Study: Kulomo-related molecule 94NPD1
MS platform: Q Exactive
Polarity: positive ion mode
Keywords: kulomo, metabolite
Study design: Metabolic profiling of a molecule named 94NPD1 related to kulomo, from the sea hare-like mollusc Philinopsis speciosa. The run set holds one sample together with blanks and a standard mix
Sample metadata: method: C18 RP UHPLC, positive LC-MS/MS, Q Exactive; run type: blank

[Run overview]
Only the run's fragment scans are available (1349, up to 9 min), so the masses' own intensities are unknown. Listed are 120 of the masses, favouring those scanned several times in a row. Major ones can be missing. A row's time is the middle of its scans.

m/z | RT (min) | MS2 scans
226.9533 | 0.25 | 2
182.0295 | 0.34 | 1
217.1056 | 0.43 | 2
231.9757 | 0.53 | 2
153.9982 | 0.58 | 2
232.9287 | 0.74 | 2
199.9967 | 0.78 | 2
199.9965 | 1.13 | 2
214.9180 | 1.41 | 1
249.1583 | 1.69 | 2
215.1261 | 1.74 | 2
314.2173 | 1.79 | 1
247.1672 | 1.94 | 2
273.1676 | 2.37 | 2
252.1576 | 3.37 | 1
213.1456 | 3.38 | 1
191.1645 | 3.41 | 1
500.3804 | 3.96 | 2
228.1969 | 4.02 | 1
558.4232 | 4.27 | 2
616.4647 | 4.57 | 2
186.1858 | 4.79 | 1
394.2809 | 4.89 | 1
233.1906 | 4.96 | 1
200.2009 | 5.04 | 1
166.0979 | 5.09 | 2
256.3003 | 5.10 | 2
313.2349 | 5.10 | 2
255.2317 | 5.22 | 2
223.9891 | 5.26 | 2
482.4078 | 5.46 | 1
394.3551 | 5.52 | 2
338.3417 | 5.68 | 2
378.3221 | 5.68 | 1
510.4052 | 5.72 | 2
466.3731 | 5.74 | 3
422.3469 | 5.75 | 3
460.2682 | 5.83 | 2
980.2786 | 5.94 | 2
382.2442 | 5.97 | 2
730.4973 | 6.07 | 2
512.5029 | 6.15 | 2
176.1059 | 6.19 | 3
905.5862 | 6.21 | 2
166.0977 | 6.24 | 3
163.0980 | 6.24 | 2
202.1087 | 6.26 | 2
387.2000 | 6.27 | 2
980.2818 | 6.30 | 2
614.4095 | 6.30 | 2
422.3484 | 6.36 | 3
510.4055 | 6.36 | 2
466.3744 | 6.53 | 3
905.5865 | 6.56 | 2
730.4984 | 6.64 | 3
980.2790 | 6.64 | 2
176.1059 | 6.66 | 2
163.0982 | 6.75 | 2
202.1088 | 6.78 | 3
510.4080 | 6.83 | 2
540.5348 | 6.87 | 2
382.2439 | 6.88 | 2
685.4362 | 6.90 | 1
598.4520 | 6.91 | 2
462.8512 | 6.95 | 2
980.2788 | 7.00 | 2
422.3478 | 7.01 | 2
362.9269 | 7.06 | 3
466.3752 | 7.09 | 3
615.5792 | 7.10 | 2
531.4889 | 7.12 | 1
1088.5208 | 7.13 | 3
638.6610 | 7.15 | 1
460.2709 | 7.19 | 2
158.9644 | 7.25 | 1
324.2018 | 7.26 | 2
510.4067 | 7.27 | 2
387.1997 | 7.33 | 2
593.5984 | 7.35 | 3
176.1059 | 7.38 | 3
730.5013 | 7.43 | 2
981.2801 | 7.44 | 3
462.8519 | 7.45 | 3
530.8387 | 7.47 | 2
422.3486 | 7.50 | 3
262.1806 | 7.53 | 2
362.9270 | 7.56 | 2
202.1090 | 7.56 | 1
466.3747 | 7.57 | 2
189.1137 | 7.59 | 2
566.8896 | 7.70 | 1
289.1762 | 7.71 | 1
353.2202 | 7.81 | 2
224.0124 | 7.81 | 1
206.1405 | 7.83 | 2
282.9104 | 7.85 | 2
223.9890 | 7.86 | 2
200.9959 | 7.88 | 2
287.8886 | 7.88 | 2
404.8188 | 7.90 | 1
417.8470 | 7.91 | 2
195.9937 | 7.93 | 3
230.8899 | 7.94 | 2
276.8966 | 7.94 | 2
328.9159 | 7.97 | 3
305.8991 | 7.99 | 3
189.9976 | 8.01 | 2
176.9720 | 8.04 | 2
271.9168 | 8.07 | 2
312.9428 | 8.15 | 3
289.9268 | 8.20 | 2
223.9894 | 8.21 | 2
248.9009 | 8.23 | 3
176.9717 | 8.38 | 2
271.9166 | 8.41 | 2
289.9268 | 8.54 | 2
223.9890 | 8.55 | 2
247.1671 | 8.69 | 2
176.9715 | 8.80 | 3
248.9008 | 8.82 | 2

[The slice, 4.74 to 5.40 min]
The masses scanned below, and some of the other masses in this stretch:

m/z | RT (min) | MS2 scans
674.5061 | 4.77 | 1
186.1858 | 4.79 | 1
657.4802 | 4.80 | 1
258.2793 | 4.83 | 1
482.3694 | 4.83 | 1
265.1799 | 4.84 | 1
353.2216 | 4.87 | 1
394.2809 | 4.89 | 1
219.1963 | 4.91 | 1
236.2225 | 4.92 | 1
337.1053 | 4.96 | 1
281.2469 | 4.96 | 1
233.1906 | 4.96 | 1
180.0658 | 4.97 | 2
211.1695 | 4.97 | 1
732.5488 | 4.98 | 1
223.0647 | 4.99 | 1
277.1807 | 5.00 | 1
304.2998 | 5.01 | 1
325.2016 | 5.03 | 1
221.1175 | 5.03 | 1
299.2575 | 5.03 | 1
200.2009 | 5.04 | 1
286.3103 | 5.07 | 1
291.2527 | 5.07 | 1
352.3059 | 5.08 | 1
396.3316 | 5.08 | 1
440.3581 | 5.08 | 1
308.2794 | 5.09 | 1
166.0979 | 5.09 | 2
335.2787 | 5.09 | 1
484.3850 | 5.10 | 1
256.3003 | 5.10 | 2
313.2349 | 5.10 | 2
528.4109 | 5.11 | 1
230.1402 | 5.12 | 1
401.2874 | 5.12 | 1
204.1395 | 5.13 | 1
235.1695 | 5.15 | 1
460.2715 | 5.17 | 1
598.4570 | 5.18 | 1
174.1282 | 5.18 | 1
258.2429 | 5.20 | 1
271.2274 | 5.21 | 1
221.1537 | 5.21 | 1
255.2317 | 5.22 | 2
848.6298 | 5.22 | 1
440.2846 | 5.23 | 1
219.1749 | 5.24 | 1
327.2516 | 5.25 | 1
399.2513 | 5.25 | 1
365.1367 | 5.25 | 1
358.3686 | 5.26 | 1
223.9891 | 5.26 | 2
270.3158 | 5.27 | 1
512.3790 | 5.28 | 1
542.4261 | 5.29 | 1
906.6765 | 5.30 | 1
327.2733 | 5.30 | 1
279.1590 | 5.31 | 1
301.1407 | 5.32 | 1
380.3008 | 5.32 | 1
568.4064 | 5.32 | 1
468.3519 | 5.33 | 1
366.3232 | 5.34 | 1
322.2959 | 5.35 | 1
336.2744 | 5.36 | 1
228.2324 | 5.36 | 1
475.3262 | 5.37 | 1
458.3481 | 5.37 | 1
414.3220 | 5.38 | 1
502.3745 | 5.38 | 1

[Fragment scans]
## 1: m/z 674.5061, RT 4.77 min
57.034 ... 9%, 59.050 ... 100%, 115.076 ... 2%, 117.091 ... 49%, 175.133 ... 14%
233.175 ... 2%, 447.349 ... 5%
Best structure, with high confidence: PPG (11), CC(O)COC(C)COC(C)COC(C)COC(C)COC(C)COC(C)COC(C)COC(C)COC(C)COC(C)CO (C33H68O12, [M+NH4]+). Confidence 0.94.
Assigned peaks: m/z 57.034 C3H5O+; m/z 59.050 C3H7O+; m/z 117.091 C6H13O2+; m/z 175.133 C9H19O3+
Chance of each structure for C33H68O12 [M+NH4]+: 0.94 PPG (11), CC(O)COC(C)COC(C)COC(C)COC(C)COC(C)COC(C)COC(C)COC(C)COC(C)COC(C)CO; 0.06 other

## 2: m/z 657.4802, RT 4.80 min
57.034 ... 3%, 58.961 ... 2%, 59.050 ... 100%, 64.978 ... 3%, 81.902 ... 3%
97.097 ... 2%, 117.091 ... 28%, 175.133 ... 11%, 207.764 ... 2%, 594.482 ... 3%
Comes out with scan 1, and the two masses fit one molecule, C33H68O12, as [M+NH4]+ there and [M+H]+ here. Best structure, with high confidence: PPG (11), CC(O)COC(C)COC(C)COC(C)COC(C)COC(C)COC(C)COC(C)COC(C)COC(C)COC(C)CO (C33H68O12, [M+H]+). Confidence 0.92. Class: Organooxygen compounds.
Assigned peaks: m/z 59.050 C3H7O+; m/z 117.091 C6H13O2+; m/z 175.133 C9H19O3+
Chance of each structure for C33H68O12 [M+H]+: 0.92 PPG (11), CC(O)COC(C)COC(C)COC(C)COC(C)COC(C)COC(C)COC(C)COC(C)COC(C)COC(C)CO; 0.08 other

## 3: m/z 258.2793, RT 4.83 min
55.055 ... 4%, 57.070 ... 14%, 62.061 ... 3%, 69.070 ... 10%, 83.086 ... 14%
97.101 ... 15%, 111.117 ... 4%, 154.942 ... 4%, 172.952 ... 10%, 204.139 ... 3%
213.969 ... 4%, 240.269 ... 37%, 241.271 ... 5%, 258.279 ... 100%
C16H36NO+; most likely C16H35NO as [M+H]+. No structure assigned. Confidence 0.95.
Assigned peaks: m/z 55.055 C4H7+; m/z 57.070 C4H9+; m/z 62.061 C2H8NO+; m/z 69.070 C5H9+; m/z 83.086 C6H11+; m/z 97.101 C7H13+; m/z 111.117 C8H15+; m/z 240.269 C16H34N+ (loss of H2O); m/z 258.279 C16H36NO+ (precursor)
Chance of each structure for C16H35NO [M+H]+: 0.22 1-aminohexadecan-2-ol, CCCCCCCCCCCCCCC(O)CN; 0.03 CCCCCCCCCCCCC(O)CCCN (in silico); 0.75 other

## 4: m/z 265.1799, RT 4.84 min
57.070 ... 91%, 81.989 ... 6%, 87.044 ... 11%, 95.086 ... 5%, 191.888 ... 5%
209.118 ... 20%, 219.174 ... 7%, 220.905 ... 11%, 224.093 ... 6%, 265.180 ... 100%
C16H25O3+; most likely C16H24O3 as [M+H]+. No structure assigned. Confidence 0.92.
Assigned peaks: m/z 57.070 C4H9+; m/z 87.044 C4H7O2+; m/z 95.086 C7H11+; m/z 209.118 C12H17O3+ (loss of C4H8); m/z 219.174 C15H23O+ (loss of CH2O2); m/z 265.180 C16H25O3+ (precursor)
Chance of each structure for C16H24O3 [M+H]+: 0.17 2-(3,5-ditert-butyl-4-hydroxyphenyl)acetic acid, CC(C)(C)c1cc(CC(=O)O)cc(C(C)(C)C)c1O; 0.13 Methyl 3,5-di-tert-butyl-4-hydroxybenzoate, COC(=O)c1cc(C(C)(C)C)c(O)c(C(C)(C)C)c1; 0.70 other

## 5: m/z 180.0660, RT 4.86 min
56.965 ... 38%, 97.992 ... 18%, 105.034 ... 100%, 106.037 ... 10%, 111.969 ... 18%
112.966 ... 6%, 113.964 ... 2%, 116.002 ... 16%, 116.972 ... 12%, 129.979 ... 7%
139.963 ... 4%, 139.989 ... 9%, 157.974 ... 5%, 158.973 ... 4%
Composition C9H10NO3+; not identified further. Some main peaks are unassigned, so the spectrum may be mixed.

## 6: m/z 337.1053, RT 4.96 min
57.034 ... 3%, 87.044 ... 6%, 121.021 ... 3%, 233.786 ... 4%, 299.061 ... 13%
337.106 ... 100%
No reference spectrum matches. Formula: undetermined. Small ions: 87.044 C4H7O2+, 57.034 C3H5O+.

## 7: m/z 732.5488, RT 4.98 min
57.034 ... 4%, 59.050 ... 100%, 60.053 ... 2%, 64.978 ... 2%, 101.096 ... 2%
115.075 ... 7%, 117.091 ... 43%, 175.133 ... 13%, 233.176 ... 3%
Best structure, with high confidence: PPG (12), CC(O)COC(C)COC(C)COC(C)COC(C)COC(C)COC(C)COC(C)COC(C)COC(C)COC(C)COC(C)CO (C36H74O13, [M+NH4]+). Confidence 0.95. Class: Organooxygen compounds.
Assigned peaks: m/z 59.050 C3H7O+; m/z 115.075 C6H11O2+; m/z 117.091 C6H13O2+; m/z 175.133 C9H19O3+
Chance of each structure for C36H74O13 [M+NH4]+: 0.95 PPG (12), CC(O)COC(C)COC(C)COC(C)COC(C)COC(C)COC(C)COC(C)COC(C)COC(C)COC(C)COC(C)CO; 0.05 other

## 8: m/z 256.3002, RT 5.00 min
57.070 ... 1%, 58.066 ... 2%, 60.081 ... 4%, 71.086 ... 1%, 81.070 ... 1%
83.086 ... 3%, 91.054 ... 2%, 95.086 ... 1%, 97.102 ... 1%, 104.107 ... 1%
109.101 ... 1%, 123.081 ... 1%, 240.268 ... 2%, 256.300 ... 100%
Composition C17H38N+; not identified further. Confidence 0.96. Class: Organonitrogen compounds.
Assigned peaks: m/z 57.070 C4H9+; m/z 58.066 C3H8N+; m/z 60.081 C3H10N+; m/z 71.086 C5H11+; m/z 83.086 C6H11+; m/z 97.102 C7H13+; m/z 240.268 C16H34N+ (loss of CH4); m/z 256.300 C17H38N+ (precursor)

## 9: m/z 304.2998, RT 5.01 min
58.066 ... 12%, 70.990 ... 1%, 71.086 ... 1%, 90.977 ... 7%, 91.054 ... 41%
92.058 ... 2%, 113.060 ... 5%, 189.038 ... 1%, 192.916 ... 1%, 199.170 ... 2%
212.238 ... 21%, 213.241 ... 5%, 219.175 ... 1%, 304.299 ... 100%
[M]+ of C21H38N: Benzododecinium, CCCCCCCCCCCC[N+](C)(C)Cc1ccccc1, or an isomer much like it. Confidence 0.94.
Assigned peaks: m/z 58.066 C3H8N+; m/z 91.054 C7H7+; m/z 212.238 C14H30N+ (loss of C7H8); m/z 304.299 C21H38N+ (precursor)

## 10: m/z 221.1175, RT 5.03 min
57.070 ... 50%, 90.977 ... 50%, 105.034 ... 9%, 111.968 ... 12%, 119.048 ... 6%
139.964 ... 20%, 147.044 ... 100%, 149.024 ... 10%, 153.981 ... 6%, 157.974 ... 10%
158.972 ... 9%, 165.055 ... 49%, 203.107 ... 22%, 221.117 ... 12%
C13H17O3+; most likely C13H16O3 as [M+H]+. No structure assigned. Confidence 0.97.
Assigned peaks: m/z 57.070 C4H9+; m/z 105.034 C7H5O+; m/z 119.048 C8H7O+; m/z 147.044 C9H7O2+ (loss of C4H10O); m/z 149.024 C8H5O3+ (loss of C5H12); m/z 165.055 C9H9O3+ (loss of C4H8); m/z 203.107 C13H15O2+ (loss of H2O); m/z 221.117 C13H17O3+ (precursor)
Chance of each structure for C13H16O3 [M+H]+: 0.41 3-(3-tert-butyl-4-hydroxyphenyl)prop-2-enoic acid, CC(C)(C)c1cc(C=CC(=O)O)ccc1O; 0.06 3-(5-tert-butyl-2-hydroxyphenyl)prop-2-enoic acid, CC(C)(C)c1ccc(O)c(C=CC(=O)O)c1; 0.53 other

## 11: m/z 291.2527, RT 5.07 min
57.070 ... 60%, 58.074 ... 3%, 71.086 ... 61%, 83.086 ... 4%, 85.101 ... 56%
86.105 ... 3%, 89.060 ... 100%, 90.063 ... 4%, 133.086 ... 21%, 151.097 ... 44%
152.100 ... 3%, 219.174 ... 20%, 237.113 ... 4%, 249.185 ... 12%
[M+H]+ of C16H34O4; a weak lead is 2-[2-(2-decoxyethoxy)ethoxy]ethanol, CCCCCCCCCCOCCOCCOCCO or something close to it. Confidence 0.53.
Assigned peaks: m/z 57.070 C4H9+; m/z 71.086 C5H11+; m/z 85.101 C6H13+; m/z 151.097 C6H15O4+

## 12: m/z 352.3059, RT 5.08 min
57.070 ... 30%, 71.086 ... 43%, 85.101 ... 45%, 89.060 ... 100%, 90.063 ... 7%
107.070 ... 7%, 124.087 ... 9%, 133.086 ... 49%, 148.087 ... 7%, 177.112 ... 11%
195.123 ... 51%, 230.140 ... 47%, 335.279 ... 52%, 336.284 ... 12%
C18H42NO5+; most likely C18H38O5 as [M+NH4]+. No structure assigned. Confidence 0.94. Class: Organooxygen compounds.
Assigned peaks: m/z 57.070 C4H9+; m/z 71.086 C5H11+; m/z 85.101 C6H13+; m/z 107.070 C4H11O3+; m/z 195.123 C8H19O5+; m/z 335.279 C18H39O5+ (loss of NH3)
Chance of each structure for C18H38O5 [M+NH4]+: 0.37 2-[2-[2-(2-decoxyethoxy)ethoxy]ethoxy]ethanol, CCCCCCCCCCOCCOCCOCCOCCO; 0.05 2-[2-[2-[2-(8-methylnonoxy)ethoxy]ethoxy]ethoxy]ethanol, CC(C)CCCCCCCOCCOCCOCCOCCO; 0.58 other

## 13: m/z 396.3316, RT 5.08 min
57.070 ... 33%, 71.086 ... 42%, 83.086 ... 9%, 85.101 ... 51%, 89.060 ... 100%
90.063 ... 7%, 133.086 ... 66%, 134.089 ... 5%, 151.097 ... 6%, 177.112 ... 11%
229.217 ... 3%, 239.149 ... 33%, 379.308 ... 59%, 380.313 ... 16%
[M+NH4]+ of C20H42O6; a weak lead is 2-[2-[2-[2-(2-decoxyethoxy)ethoxy]ethoxy]ethoxy]ethanol, CCCCCCCCCCOCCOCCOCCOCCOCCO or something close to it. Confidence 0.53. Class: Organooxygen compounds.
Assigned peaks: m/z 57.070 C4H9+; m/z 71.086 C5H11+; m/z 83.086 C6H11+; m/z 85.101 C6H13+; m/z 89.060 C4H9O2+; m/z 133.086 C6H13O3+; m/z 151.097 C6H15O4+; m/z 177.112 C8H17O4+; m/z 239.149 C10H23O6+; m/z 379.308 C20H43O6+ (loss of NH3)

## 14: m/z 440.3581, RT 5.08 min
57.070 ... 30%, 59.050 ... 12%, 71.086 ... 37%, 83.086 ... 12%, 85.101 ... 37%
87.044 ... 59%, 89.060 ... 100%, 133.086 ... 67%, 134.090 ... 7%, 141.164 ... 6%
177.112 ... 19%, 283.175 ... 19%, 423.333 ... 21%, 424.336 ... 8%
C22H50NO7+; most likely C22H46O7 as [M+NH4]+. No structure assigned. Confidence 0.99. Class: Organooxygen compounds.
Assigned peaks: m/z 57.070 C4H9+; m/z 59.050 C3H7O+; m/z 71.086 C5H11+; m/z 83.086 C6H11+; m/z 85.101 C6H13+; m/z 87.044 C4H7O2+; m/z 89.060 C4H9O2+; m/z 133.086 C6H13O3+; m/z 141.164 C10H21+; m/z 177.112 C8H17O4+; m/z 283.175 C12H27O7+; m/z 423.333 C22H47O7+ (loss of NH3)
Chance of each structure for C22H46O7 [M+NH4]+: 0.44 CCCCCCCCCCOCCOCCOCCOCCOCCOCCO; 0.07 CC(C)CCCCCCCOCCOCCOCCOCCOCCOCCO; 0.49 other

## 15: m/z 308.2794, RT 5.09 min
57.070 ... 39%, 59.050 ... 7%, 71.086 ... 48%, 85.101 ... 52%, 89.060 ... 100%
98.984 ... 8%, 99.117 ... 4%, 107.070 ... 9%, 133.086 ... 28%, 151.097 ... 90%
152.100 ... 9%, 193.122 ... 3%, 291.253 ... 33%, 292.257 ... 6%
Comes out with scan 11, and the two masses fit one molecule, C16H34O4, as [M+H]+ there and [M+NH4]+ here. So this ion is probably C16H38NO4+.
Assigned peaks: m/z 57.070 C4H9+; m/z 59.050 C3H7O+; m/z 71.086 C5H11+; m/z 85.101 C6H13+; m/z 107.070 C4H11O3+; m/z 151.097 C6H15O4+; m/z 291.253 C16H35O4+ (loss of NH3)
Chance of each structure for C16H34O4 [M+NH4]+: 0.49 2-[2-(2-decoxyethoxy)ethoxy]ethanol, CCCCCCCCCCOCCOCCOCCO; 0.14 2-[2-[2-(8-methylnonoxy)ethoxy]ethoxy]ethanol, CC(C)CCCCCCCOCCOCCOCCO; 0.06 2-[2-[2-(3-methylnonoxy)ethoxy]ethoxy]ethanol, CCCCCCC(C)CCOCCOCCOCCO; 0.04 2-[2-[2-(7-methylnonoxy)ethoxy]ethoxy]ethanol, CCC(C)CCCCCCOCCOCCOCCO; 0.27 other

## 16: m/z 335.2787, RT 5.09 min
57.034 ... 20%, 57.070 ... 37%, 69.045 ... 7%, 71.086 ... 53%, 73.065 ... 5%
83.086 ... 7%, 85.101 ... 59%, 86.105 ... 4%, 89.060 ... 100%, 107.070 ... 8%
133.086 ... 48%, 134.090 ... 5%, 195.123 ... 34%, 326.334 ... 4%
Elutes with scan 12, and the two masses fit one molecule, C18H38O5, as [M+NH4]+ there and [M+H]+ here. [M+H]+ of C18H38O5; a weak lead is 2-[2-[2-(2-decoxyethoxy)ethoxy]ethoxy]ethanol, CCCCCCCCCCOCCOCCOCCOCCO or something close to it. Confidence 0.69. Class: Organooxygen compounds.
Assigned peaks: m/z 57.034 C3H5O+; m/z 57.070 C4H9+; m/z 71.086 C5H11+; m/z 73.065 C4H9O+; m/z 83.086 C6H11+; m/z 85.101 C6H13+; m/z 107.070 C4H11O3+; m/z 195.123 C8H19O5+

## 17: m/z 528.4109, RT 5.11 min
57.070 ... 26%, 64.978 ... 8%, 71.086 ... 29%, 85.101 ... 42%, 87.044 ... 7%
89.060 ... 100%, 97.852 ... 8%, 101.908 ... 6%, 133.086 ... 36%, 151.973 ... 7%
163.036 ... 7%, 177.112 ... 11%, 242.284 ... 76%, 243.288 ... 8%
Composition C26H58NO9+; not identified further. Confidence 0.99. Class: Organooxygen compounds.
Assigned peaks: m/z 57.070 C4H9+; m/z 71.086 C5H11+; m/z 85.101 C6H13+; m/z 87.044 C4H7O2+; m/z 89.060 C4H9O2+; m/z 133.086 C6H13O3+; m/z 177.112 C8H17O4+; m/z 242.284 C16H36N+

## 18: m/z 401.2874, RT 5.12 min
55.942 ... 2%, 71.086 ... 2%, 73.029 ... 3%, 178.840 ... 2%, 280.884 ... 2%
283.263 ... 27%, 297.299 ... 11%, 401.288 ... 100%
Elutes with scan 13, and the two masses fit one molecule, C20H42O6, as [M+NH4]+ there and [M+Na]+ here. That would make the ion C20H42NaO6+.
Assigned peaks: m/z 71.086 C5H11+; m/z 73.029 C3H5O2+; m/z 283.263 C18H35O2+; m/z 401.288 C20H42NaO6+ (precursor)

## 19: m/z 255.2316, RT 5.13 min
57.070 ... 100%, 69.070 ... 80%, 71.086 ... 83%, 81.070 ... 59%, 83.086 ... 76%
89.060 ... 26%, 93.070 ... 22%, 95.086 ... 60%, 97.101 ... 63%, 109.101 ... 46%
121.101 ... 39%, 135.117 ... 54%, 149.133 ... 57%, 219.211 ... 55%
Composition C16H31O2+; not identified further. Confidence 1.00.
Assigned peaks: m/z 57.070 C4H9+; m/z 69.070 C5H9+; m/z 71.086 C5H11+; m/z 81.070 C6H9+; m/z 83.086 C6H11+; m/z 93.070 C7H9+; m/z 95.086 C7H11+; m/z 97.101 C7H13+; m/z 109.101 C8H13+; m/z 121.101 C9H13+; m/z 135.117 C10H15+; m/z 219.211 C16H27+ (loss of 2 H2O)

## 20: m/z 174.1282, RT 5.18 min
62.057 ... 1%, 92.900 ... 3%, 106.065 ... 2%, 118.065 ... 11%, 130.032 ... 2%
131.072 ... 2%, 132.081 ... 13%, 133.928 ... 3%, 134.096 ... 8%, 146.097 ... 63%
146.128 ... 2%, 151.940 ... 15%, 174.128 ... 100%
C12H16N+; most likely C12H15N as [M+H]+. No structure assigned. Confidence 0.85.
Assigned peaks: m/z 118.065 C8H8N+ (loss of C4H8); m/z 132.081 C9H10N+ (loss of C3H6); m/z 134.096 C9H12N+ (loss of C3H4); m/z 146.097 C10H12N+ (loss of C2H4); m/z 174.128 C12H16N+ (precursor)
Chance of each structure for C12H15N [M+H]+: 0.16 Julolidine, c1cc2c3c(c1)CCCN3CCC2; 0.84 other

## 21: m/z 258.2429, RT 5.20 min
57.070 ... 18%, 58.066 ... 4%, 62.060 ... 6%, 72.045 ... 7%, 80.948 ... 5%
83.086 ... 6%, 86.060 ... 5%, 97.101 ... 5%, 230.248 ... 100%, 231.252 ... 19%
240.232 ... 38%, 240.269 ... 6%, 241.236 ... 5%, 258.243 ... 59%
C15H32NO2+; most likely C15H31NO2 as [M+H]+. No structure assigned. Confidence 0.91.
Assigned peaks: m/z 57.070 C4H9+; m/z 58.066 C3H8N+; m/z 62.060 C2H8NO+; m/z 72.045 C3H6NO+; m/z 83.086 C6H11+; m/z 86.060 C4H8NO+; m/z 97.101 C7H13+; m/z 230.248 C14H32NO+ (loss of CO); m/z 240.232 C15H30NO+ (loss of H2O); m/z 258.243 C15H32NO2+ (precursor)
Chance of each structure for C15H31NO2 [M+H]+: 0.20 CCCCCCCCCCCCN(C=O)CCO (in silico); 0.80 other

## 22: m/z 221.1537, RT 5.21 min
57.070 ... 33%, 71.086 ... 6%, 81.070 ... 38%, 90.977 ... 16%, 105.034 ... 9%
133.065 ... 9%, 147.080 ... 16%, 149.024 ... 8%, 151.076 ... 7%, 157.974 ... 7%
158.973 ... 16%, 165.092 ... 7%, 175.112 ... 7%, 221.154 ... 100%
C14H21O2+; most likely C14H20O2 as [M+H]+. No structure assigned. Confidence 0.93.
Assigned peaks: m/z 57.070 C4H9+; m/z 71.086 C5H11+; m/z 81.070 C6H9+; m/z 105.034 C7H5O+; m/z 133.065 C9H9O+ (loss of C5H12O); m/z 147.080 C10H11O+ (loss of C4H10O); m/z 151.076 C9H11O2+ (loss of C5H10); m/z 165.092 C10H13O2+ (loss of C4H8); m/z 175.112 C12H15O+ (loss of C2H6O); m/z 221.154 C14H21O2+ (precursor)

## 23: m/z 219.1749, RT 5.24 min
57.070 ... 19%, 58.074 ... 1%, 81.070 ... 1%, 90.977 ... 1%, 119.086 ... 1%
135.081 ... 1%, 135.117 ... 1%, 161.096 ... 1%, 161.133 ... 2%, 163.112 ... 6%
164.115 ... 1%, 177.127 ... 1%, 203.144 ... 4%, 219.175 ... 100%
C15H23O+; most likely C15H22O as [M+H]+. No structure assigned. Confidence 0.95.
Assigned peaks: m/z 57.070 C4H9+; m/z 81.070 C6H9+; m/z 119.086 C9H11+; m/z 135.081 C9H11O+ (loss of C6H12); m/z 135.117 C10H15+ (loss of C5H8O); m/z 161.096 C11H13O+ (loss of C4H10); m/z 161.133 C12H17+ (loss of C3H6O); m/z 163.112 C11H15O+ (loss of C4H8); m/z 177.127 C12H17O+ (loss of C3H6); m/z 203.144 C14H19O+ (loss of CH4); m/z 219.175 C15H23O+ (precursor)
Chance of each structure: 0.37 3,5-Di-tert-butylbenzaldehyde, CC(C)(C)c1cc(C=O)cc(C(C)(C)C)c1 as [M+H]+; 0.05 3,5-Di-tert-butyl-4-hydroxybenzyl alcohol, CC(C)(C)c1cc(CO)cc(C(C)(C)C)c1O as [M+H-H2O]+; 0.58 other

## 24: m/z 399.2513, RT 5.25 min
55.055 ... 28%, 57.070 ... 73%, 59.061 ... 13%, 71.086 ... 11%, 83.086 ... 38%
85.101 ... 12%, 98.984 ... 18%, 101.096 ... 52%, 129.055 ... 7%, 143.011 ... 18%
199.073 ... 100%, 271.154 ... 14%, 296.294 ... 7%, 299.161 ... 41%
Best structure, with high confidence: Tri(butoxyethyl)phosphate, CCCCOCCOP(=O)(OCCOCCCC)OCCOCCCC (C18H39O7P, [M+H]+). Confidence 0.94. Class: Organic phosphoric acids and derivatives.
Assigned peaks: m/z 55.055 C4H7+; m/z 57.070 C4H9+ from *CCCC; m/z 71.086 C5H11+; m/z 83.086 C6H11+; m/z 85.101 C6H13+; m/z 98.984 H4O4P+; m/z 101.096 C6H13O+ from *CCOCCCC; m/z 129.055 C6H9O3+; m/z 143.011 C2H8O5P+; m/z 199.073 C6H16O5P+; m/z 299.161 C12H28O6P+ from *OP(=O)(OCCOCCCC)OCCOCCCC
Chance of each structure for C18H39O7P [M+H]+: 0.94 Tri(butoxyethyl)phosphate, CCCCOCCOP(=O)(OCCOCCCC)OCCOCCCC; 0.06 other

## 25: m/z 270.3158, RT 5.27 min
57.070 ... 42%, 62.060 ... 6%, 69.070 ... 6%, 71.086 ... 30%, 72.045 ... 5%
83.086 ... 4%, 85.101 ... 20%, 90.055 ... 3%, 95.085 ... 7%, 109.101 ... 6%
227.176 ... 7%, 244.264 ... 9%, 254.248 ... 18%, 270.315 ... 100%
Composition C18H40N+; not identified further. Confidence 0.98. Class: Organonitrogen compounds.
Assigned peaks: m/z 57.070 C4H9+; m/z 69.070 C5H9+; m/z 71.086 C5H11+; m/z 83.086 C6H11+; m/z 85.101 C6H13+; m/z 270.315 C18H40N+ (precursor)

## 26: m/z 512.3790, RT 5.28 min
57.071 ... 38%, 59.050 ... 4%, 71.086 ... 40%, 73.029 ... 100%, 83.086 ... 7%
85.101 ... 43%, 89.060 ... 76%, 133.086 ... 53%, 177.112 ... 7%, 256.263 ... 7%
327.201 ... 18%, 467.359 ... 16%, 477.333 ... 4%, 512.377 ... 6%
C25H54NO9+; most likely C25H50O9 as [M+NH4]+. No structure assigned. Confidence 0.91. Class: Carboxylic acids and derivatives.
Assigned peaks: m/z 57.071 C4H9+; m/z 71.086 C5H11+; m/z 73.029 C3H5O2+; m/z 83.086 C6H11+; m/z 85.101 C6H13+; m/z 89.060 C4H9O2+; m/z 133.086 C6H13O3+; m/z 177.112 C8H17O4+; m/z 256.263 C16H34NO+; m/z 327.201 C14H31O8+; m/z 467.359 C24H51O8+ (loss of CH3NO); m/z 512.377 C25H54NO9+ (precursor)
Chance of each structure for C25H50O9 [M+NH4]+: 0.16 CCCCCCCCCCOCCOCCOCCOCCOCCOCCOCCOC=O (in silico); 0.84 other

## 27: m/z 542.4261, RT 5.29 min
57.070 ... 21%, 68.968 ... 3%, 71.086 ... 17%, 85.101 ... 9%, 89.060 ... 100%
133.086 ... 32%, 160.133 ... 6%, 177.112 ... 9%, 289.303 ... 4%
[M+NH4]+ of C27H56O9; a weak lead is CCCCCCCCCCCOCCOCCOCCOCCOCCOCCOCCOCCO or something close to it. Confidence 0.59. Class: Organooxygen compounds.
Assigned peaks: m/z 57.070 C4H9+; m/z 71.086 C5H11+; m/z 85.101 C6H13+; m/z 89.060 C4H9O2+; m/z 133.086 C6H13O3+; m/z 160.133 C8H18NO2+; m/z 177.112 C8H17O4+

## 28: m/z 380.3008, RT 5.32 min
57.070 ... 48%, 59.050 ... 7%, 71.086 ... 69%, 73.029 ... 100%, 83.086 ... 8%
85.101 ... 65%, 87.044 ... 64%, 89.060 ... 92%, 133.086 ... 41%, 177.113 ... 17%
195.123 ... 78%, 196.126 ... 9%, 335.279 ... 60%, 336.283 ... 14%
C19H42NO6+; most likely C19H38O6 as [M+NH4]+. No structure assigned. Confidence 0.97. Class: Carboxylic acids and derivatives.
Assigned peaks: m/z 57.070 C4H9+; m/z 59.050 C3H7O+; m/z 71.086 C5H11+; m/z 73.029 C3H5O2+; m/z 83.086 C6H11+; m/z 85.101 C6H13+; m/z 87.044 C4H7O2+; m/z 89.060 C4H9O2+; m/z 133.086 C6H13O3+; m/z 177.113 C8H17O4+; m/z 195.123 C8H19O5+; m/z 335.279 C18H39O5+ (loss of CH3NO)
Chance of each structure for C19H38O6 [M+NH4]+: 0.18 CCCCCCCCCCOCCOCCOCCOCCOC=O (in silico); 0.82 other

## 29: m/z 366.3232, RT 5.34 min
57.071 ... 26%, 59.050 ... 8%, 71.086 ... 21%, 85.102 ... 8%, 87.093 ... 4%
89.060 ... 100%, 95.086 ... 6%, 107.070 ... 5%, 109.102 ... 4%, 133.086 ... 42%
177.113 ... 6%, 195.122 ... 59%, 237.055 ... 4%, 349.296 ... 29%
C19H44NO5+; most likely C19H40O5 as [M+NH4]+. No structure assigned. Confidence 0.98. Class: Organooxygen compounds.
Assigned peaks: m/z 57.071 C4H9+; m/z 59.050 C3H7O+; m/z 71.086 C5H11+; m/z 85.102 C6H13+; m/z 95.086 C7H11+; m/z 107.070 C4H11O3+; m/z 195.122 C8H19O5+; m/z 349.296 C19H41O5+ (loss of NH3)
Chance of each structure for C19H40O5 [M+NH4]+: 0.50 2-[2-[2-(2-undecoxyethoxy)ethoxy]ethoxy]ethanol, CCCCCCCCCCCOCCOCCOCCOCCO; 0.04 2-[2-[2-[2-(9-methyldecoxy)ethoxy]ethoxy]ethoxy]ethanol, CC(C)CCCCCCCCOCCOCCOCCOCCO; 0.46 other

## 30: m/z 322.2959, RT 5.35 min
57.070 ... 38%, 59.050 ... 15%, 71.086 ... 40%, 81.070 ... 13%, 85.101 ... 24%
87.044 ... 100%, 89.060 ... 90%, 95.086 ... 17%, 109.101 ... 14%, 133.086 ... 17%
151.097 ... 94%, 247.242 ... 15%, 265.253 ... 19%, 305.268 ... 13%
C17H40NO4+; most likely C17H36O4 as [M+NH4]+. No structure assigned. Confidence 0.95. Class: Organooxygen compounds.
Assigned peaks: m/z 57.070 C4H9+; m/z 59.050 C3H7O+; m/z 71.086 C5H11+; m/z 81.070 C6H9+; m/z 85.101 C6H13+; m/z 87.044 C4H7O2+; m/z 95.086 C7H11+; m/z 109.101 C8H13+; m/z 151.097 C6H15O4+; m/z 305.268 C17H37O4+ (loss of NH3)
Chance of each structure for C17H36O4 [M+NH4]+: 0.39 2-[2-(2-undecoxyethoxy)ethoxy]ethanol, CCCCCCCCCCCOCCOCCOCCO; 0.61 other

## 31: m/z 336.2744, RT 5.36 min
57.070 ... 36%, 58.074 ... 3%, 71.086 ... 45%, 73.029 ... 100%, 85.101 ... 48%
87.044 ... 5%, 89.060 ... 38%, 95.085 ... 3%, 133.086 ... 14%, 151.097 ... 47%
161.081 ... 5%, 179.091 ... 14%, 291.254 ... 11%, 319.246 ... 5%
C17H38NO5+; most likely C17H34O5 as [M+NH4]+. No structure assigned. Confidence 0.99.
Assigned peaks: m/z 57.070 C4H9+; m/z 71.086 C5H11+; m/z 73.029 C3H5O2+; m/z 85.101 C6H13+; m/z 87.044 C4H7O2+; m/z 151.097 C6H15O4+; m/z 161.081 C7H13O4+; m/z 179.091 C7H15O5+; m/z 291.254 C16H35O4+ (loss of CH3NO); m/z 319.246 C17H35O5+ (loss of NH3)
Chance of each structure for C17H34O5 [M+NH4]+: 0.19 CCCCCCCCCCOCCOCCOCCOC=O (in silico); 0.81 other

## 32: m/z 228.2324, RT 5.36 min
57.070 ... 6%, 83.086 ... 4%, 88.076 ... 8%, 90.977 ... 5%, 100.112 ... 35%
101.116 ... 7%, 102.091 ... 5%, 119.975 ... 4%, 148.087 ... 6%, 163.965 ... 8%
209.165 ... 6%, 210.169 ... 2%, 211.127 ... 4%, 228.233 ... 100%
C14H30NO+; most likely C14H29NO as [M+H]+. No structure assigned. Confidence 0.96.
Assigned peaks: m/z 57.070 C4H9+; m/z 83.086 C6H11+; m/z 88.076 C4H10NO+; m/z 100.112 C6H14N+; m/z 102.091 C5H12NO+; m/z 228.233 C14H30NO+ (precursor)

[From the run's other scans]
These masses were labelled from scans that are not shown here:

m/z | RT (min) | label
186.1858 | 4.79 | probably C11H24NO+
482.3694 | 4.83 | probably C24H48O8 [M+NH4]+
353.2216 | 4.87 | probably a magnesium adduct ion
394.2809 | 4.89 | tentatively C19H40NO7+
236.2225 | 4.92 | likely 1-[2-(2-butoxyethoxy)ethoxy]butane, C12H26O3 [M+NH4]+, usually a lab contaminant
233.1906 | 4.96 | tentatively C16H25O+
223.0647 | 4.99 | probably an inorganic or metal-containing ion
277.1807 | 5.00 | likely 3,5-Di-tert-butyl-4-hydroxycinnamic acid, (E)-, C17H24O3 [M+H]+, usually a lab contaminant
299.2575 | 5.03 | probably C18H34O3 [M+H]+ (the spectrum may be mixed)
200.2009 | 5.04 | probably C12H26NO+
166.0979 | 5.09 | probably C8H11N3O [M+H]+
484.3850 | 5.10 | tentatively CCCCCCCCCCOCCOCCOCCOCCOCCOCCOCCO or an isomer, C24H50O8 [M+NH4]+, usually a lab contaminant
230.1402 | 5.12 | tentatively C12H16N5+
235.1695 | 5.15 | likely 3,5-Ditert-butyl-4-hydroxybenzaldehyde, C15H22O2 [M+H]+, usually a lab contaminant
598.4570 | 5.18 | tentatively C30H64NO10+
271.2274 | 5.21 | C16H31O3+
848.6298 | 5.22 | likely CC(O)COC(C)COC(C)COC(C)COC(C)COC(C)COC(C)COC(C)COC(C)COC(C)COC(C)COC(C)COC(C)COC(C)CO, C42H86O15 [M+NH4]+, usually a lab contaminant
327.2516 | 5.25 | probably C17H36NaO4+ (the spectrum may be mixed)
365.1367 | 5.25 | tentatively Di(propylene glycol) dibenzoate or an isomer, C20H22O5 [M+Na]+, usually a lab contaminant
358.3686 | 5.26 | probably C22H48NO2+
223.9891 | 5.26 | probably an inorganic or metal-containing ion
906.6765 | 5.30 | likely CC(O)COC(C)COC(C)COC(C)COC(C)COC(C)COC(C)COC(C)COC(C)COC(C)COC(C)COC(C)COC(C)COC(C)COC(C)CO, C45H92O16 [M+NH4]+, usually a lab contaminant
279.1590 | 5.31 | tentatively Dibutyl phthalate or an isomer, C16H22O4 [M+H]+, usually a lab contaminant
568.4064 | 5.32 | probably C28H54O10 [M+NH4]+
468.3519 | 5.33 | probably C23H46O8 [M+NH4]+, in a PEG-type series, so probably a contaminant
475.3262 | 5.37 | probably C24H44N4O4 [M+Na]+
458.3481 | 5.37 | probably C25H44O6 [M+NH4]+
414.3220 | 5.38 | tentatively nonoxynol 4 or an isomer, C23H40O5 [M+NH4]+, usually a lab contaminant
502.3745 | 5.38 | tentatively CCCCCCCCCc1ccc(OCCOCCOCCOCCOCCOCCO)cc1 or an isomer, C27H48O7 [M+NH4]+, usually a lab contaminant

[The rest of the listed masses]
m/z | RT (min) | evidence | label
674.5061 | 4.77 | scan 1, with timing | probably [M+NH4]+ of the molecule that gives 657.4802 (PPG (11)), usually a lab contaminant
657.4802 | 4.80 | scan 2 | PPG (11), C33H68O12 [M+H]+, usually a lab contaminant
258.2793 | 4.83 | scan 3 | probably C16H35NO [M+H]+
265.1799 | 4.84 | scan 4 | probably C16H24O3 [M+H]+
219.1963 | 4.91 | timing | probably [M+H]+ of the molecule that gives 236.2225 (likely 1-[2-(2-butoxyethoxy)ethoxy]butane), usually a lab contaminant
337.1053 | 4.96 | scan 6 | no label
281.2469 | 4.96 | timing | probably [M+H-H2O]+ of the molecule that gives 299.2575 (C18H34O3)
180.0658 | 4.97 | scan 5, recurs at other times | probably C9H10NO3+ (the spectrum may be mixed) (perhaps background, or a peak's tail)
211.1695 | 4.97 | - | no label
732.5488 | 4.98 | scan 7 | PPG (12), C36H74O13 [M+NH4]+, usually a lab contaminant
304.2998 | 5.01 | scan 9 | Benzododecinium or an isomer, C21H38N [M]+, usually a lab contaminant
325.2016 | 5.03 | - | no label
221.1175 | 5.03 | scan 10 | probably C13H16O3 [M+H]+
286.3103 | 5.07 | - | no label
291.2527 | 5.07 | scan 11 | tentatively 2-[2-(2-decoxyethoxy)ethoxy]ethanol or an isomer, C16H34O4 [M+H]+, usually a lab contaminant
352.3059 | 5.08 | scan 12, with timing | probably [M+NH4]+ of the molecule that gives 335.2787 (C18H38O5), usually a lab contaminant
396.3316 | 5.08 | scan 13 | tentatively 2-[2-[2-[2-(2-decoxyethoxy)ethoxy]ethoxy]ethoxy]ethanol or an isomer, C20H42O6 [M+NH4]+, usually a lab contaminant
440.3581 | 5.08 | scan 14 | probably C22H46O7 [M+NH4]+, in a PEG-type series, so probably a contaminant
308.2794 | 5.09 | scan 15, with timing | probably [M+NH4]+ of the molecule that gives 291.2527 (tentatively 2-[2-(2-decoxyethoxy)ethoxy]ethanol or an isomer), usually a lab contaminant
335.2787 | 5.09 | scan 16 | tentatively 2-[2-[2-(2-decoxyethoxy)ethoxy]ethoxy]ethanol or an isomer, C18H38O5 [M+H]+, usually a lab contaminant
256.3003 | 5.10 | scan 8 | C17H38N+
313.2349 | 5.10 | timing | probably [M+Na]+ of the molecule that gives 291.2527 (tentatively 2-[2-(2-decoxyethoxy)ethoxy]ethanol or an isomer), usually a lab contaminant
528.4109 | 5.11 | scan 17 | C26H58NO9+, in a PEG-type series, so probably a contaminant
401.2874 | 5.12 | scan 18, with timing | probably [M+Na]+ of the molecule that gives 396.3316 (C20H42O6), usually a lab contaminant
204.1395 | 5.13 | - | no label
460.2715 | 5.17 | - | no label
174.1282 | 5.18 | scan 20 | probably C12H15N [M+H]+
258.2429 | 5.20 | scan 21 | probably C15H31NO2 [M+H]+
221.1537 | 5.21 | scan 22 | probably C14H20O2 [M+H]+
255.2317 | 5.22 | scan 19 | C16H31O2+
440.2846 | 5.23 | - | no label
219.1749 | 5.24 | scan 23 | probably C15H22O [M+H]+
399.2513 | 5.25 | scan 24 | Tri(butoxyethyl)phosphate, C18H39O7P [M+H]+, usually a lab contaminant
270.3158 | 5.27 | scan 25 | C18H40N+
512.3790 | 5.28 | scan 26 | probably C25H50O9 [M+NH4]+, in a PEG-type series, so probably a contaminant
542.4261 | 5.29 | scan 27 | tentatively CCCCCCCCCCCOCCOCCOCCOCCOCCOCCOCCOCCO or an isomer, C27H56O9 [M+NH4]+, usually a lab contaminant
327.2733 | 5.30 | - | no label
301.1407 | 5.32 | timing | probably [M+Na]+ of the molecule that gives 279.1590 (tentatively Dibutyl phthalate or an isomer), usually a lab contaminant
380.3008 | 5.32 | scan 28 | probably C19H38O6 [M+NH4]+, in a PEG-type series, so probably a contaminant
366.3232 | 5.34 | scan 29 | probably C19H40O5 [M+NH4]+
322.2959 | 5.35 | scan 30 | probably C17H36O4 [M+NH4]+
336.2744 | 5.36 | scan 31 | probably C17H34O5 [M+NH4]+, in a PEG-type series, so probably a contaminant
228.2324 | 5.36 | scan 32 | probably C14H29NO [M+H]+

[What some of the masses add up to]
- At 4.80 min, 2 masses probably come from one molecule, PPG (11) (C33H68O12), usually a lab contaminant: 657.4802 [M+H]+ and 674.5061 [M+NH4]+.
- At 4.92 min, 2 masses probably come from one molecule, likely 1-[2-(2-butoxyethoxy)ethoxy]butane (C12H26O3), usually a lab contaminant: 236.2225 [M+NH4]+ and 219.1963 [M+H]+.
- At 5.03 min, 2 masses probably come from one molecule, C18H34O3: 299.2575 [M+H]+ and 281.2469 [M+H-H2O]+.
- At 5.07 min, 3 masses probably come from one molecule, tentatively 2-[2-(2-decoxyethoxy)ethoxy]ethanol or an isomer (C16H34O4), usually a lab contaminant: 291.2527 [M+H]+, 313.2349 [M+Na]+ and 308.2794 [M+NH4]+.
- At 5.08 min, 2 masses probably come from one molecule, tentatively 2-[2-[2-[2-(2-decoxyethoxy)ethoxy]ethoxy]ethoxy]ethanol or an isomer (C20H42O6), usually a lab contaminant: 396.3316 [M+NH4]+ and 401.2874 [M+Na]+.
- At 5.09 min, 2 masses probably come from one molecule, tentatively 2-[2-[2-(2-decoxyethoxy)ethoxy]ethoxy]ethanol or an isomer (C18H38O5), usually a lab contaminant: 335.2787 [M+H]+ and 352.3059 [M+NH4]+.
- At 5.31 min, 2 masses probably come from one molecule, tentatively Dibutyl phthalate or an isomer (C16H22O4), usually a lab contaminant: 279.1590 [M+H]+ and 301.1407 [M+Na]+.